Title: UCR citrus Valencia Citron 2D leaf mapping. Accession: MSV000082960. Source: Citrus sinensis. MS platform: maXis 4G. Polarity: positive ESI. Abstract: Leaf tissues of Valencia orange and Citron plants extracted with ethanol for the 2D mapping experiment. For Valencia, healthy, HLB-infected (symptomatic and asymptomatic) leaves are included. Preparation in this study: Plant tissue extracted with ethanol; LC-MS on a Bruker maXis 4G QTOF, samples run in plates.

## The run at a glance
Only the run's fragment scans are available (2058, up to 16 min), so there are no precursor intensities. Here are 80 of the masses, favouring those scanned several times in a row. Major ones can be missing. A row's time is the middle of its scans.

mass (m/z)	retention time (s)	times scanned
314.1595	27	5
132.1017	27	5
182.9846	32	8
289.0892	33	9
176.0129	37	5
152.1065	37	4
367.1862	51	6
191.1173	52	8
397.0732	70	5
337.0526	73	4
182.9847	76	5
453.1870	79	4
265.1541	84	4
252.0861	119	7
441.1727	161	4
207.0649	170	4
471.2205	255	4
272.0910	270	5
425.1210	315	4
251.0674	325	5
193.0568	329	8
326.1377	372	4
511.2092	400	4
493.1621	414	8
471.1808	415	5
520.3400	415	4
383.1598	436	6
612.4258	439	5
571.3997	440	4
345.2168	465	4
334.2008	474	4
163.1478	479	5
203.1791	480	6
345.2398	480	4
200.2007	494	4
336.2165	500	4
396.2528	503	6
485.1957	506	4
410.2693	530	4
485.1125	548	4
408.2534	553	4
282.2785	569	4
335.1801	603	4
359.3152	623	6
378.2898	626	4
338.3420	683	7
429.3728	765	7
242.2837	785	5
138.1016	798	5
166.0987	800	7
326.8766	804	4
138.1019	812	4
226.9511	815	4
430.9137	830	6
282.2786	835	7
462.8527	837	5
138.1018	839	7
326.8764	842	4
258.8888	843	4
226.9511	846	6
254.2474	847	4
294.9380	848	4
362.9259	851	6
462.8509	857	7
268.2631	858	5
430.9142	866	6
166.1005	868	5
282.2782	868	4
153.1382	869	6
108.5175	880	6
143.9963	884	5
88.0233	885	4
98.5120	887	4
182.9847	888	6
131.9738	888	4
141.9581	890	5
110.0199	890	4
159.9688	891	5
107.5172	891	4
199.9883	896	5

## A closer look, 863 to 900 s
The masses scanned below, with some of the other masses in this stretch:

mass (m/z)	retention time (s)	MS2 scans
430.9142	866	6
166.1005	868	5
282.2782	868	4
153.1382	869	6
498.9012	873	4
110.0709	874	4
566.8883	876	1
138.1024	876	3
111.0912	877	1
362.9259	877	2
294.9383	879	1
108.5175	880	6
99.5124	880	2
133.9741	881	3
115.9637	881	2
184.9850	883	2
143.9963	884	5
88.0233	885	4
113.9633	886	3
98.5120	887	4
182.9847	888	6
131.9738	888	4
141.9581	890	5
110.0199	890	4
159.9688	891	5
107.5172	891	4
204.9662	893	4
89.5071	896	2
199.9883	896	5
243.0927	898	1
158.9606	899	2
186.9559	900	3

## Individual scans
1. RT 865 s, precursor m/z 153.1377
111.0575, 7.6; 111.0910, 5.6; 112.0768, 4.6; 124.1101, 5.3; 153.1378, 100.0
Best ion formula, uncertain: C9H17N2+. A better scan would help confirm this.

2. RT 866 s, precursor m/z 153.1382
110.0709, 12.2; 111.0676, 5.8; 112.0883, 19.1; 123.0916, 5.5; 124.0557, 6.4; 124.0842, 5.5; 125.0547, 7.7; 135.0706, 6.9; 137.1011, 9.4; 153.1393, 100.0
Best ion formula, uncertain: C9H17N2+.

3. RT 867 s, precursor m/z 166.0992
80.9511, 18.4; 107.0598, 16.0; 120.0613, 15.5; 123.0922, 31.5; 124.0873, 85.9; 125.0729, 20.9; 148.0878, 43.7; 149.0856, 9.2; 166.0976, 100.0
Neutral losses: H2O to 148.0878, HNCO to 123.0922. Low-mass fragments fit 123.0922 C7H11N2+.

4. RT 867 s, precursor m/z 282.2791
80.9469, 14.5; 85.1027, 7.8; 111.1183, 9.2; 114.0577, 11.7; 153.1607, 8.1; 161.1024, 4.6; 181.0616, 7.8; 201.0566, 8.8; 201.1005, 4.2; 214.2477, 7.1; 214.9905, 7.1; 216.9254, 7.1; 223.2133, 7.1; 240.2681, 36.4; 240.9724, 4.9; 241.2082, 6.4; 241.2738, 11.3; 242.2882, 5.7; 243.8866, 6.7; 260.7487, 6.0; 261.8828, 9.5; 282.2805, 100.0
Best ion formula, uncertain: C18H36NO+.

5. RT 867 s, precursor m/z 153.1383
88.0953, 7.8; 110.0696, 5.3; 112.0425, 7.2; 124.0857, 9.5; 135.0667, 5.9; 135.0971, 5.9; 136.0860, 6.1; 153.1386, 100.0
Best ion formula, uncertain: C9H17N2+. A better scan would help confirm this.

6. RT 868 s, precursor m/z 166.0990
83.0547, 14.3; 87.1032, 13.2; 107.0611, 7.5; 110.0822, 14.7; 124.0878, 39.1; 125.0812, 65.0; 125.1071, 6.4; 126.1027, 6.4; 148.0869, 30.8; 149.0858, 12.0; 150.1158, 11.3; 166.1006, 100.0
Neutral losses: C2H2O to 124.0878.

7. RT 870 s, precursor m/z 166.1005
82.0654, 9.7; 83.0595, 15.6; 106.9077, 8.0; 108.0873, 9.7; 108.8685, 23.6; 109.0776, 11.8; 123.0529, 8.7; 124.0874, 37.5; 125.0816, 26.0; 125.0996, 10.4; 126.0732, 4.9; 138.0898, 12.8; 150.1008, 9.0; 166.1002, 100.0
No confident match or formula.

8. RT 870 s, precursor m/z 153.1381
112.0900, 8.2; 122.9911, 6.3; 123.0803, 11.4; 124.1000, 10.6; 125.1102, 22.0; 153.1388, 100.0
Ion formula C9H17N2+; adduct and structure open.

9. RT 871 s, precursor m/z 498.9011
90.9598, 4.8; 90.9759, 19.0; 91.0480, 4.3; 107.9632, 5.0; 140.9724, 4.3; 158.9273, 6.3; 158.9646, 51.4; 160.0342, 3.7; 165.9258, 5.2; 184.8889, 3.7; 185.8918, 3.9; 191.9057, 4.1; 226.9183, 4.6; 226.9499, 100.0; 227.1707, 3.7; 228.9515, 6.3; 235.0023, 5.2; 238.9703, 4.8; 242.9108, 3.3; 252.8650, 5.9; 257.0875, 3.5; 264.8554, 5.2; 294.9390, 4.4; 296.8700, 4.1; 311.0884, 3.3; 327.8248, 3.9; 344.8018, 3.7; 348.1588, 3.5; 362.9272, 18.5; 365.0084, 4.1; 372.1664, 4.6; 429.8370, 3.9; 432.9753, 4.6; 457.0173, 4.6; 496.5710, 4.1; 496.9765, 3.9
Reads as salt cluster ion. Confidence 0.65.

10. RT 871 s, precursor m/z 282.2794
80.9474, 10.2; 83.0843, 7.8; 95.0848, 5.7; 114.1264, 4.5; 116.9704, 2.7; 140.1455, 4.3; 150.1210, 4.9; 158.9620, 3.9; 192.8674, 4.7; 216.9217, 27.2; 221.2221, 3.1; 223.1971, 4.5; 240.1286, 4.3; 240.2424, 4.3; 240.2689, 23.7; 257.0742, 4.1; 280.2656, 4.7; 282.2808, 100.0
Neutral losses: C2H2O to 240.2689. Low-mass fragments fit 95.0848 C7H11+.

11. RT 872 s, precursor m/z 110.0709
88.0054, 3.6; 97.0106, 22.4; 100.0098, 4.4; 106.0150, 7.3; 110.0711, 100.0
C5H8N3+; most likely C5H7N3 as [M+H]+. No structure assigned.

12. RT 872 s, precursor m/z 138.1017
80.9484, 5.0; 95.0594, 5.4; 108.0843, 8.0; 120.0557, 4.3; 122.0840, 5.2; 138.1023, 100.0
Best ion formula, uncertain: C7H12N3+. A better scan would help confirm this.

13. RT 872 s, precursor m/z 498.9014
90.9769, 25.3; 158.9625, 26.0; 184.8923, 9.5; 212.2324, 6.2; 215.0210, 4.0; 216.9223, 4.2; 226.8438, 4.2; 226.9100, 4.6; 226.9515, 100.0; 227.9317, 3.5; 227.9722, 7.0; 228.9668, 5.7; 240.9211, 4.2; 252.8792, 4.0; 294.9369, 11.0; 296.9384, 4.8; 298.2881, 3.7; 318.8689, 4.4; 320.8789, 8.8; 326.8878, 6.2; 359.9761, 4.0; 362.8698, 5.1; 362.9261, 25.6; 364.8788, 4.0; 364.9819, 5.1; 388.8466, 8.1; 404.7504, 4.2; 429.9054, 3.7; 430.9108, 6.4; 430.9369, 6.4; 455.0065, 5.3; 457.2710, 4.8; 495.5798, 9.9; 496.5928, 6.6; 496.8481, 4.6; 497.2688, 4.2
Reads as salt cluster ion. Confidence 0.65.

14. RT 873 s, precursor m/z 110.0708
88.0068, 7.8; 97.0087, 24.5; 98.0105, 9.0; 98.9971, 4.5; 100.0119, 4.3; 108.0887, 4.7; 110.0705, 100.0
Ion formula C5H8N3+; adduct and structure open. A better scan would help confirm this.

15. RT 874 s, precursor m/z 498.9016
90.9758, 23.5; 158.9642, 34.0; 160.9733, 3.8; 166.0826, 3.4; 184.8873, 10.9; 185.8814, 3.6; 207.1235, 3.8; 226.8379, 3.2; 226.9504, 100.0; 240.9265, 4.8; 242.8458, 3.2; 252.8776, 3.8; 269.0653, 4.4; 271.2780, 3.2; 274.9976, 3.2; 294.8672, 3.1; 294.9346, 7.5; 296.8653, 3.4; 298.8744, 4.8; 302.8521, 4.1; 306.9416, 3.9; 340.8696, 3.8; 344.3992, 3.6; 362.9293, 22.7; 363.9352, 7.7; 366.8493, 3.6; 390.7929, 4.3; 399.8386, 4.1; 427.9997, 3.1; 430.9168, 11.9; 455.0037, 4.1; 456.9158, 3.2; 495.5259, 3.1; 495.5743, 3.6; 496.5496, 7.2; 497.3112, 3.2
Reads as salt cluster ion. Confidence 0.80.

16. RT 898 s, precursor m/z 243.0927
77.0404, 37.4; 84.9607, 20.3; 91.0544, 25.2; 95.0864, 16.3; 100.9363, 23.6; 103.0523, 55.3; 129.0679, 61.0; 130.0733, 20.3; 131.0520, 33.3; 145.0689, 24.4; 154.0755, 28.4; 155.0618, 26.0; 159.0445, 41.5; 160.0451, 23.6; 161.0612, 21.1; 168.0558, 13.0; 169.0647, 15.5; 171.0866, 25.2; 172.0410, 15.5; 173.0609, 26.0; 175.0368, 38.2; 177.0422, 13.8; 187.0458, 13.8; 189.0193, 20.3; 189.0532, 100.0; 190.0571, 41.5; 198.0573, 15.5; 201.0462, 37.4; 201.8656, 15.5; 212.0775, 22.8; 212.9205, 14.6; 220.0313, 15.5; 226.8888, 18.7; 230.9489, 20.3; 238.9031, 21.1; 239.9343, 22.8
Neutral losses: C3H6 to 201.0462. Low-mass fragments fit 91.0544 C7H7+.

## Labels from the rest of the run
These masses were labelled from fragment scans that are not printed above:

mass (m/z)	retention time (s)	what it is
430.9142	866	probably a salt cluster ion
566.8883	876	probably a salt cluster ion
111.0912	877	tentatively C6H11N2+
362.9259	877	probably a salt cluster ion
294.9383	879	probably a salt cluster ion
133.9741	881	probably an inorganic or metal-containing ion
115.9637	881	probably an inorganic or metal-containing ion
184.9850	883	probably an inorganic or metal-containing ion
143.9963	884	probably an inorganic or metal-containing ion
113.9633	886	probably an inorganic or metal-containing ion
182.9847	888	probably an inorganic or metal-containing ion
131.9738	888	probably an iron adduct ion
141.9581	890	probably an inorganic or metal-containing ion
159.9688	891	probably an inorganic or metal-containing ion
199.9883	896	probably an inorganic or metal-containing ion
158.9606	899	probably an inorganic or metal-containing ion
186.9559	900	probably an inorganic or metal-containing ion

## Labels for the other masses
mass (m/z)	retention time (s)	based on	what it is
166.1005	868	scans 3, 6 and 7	unassigned
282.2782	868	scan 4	tentatively C18H36NO+
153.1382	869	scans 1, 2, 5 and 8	tentatively C9H17N2+
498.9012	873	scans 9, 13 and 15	probably a salt cluster ion
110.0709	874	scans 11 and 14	probably C5H7N3 [M+H]+
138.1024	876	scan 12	tentatively C7H12N3+
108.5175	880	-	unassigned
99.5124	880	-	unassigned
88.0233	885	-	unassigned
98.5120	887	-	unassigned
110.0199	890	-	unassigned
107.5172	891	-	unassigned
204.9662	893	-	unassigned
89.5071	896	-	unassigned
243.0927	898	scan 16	unassigned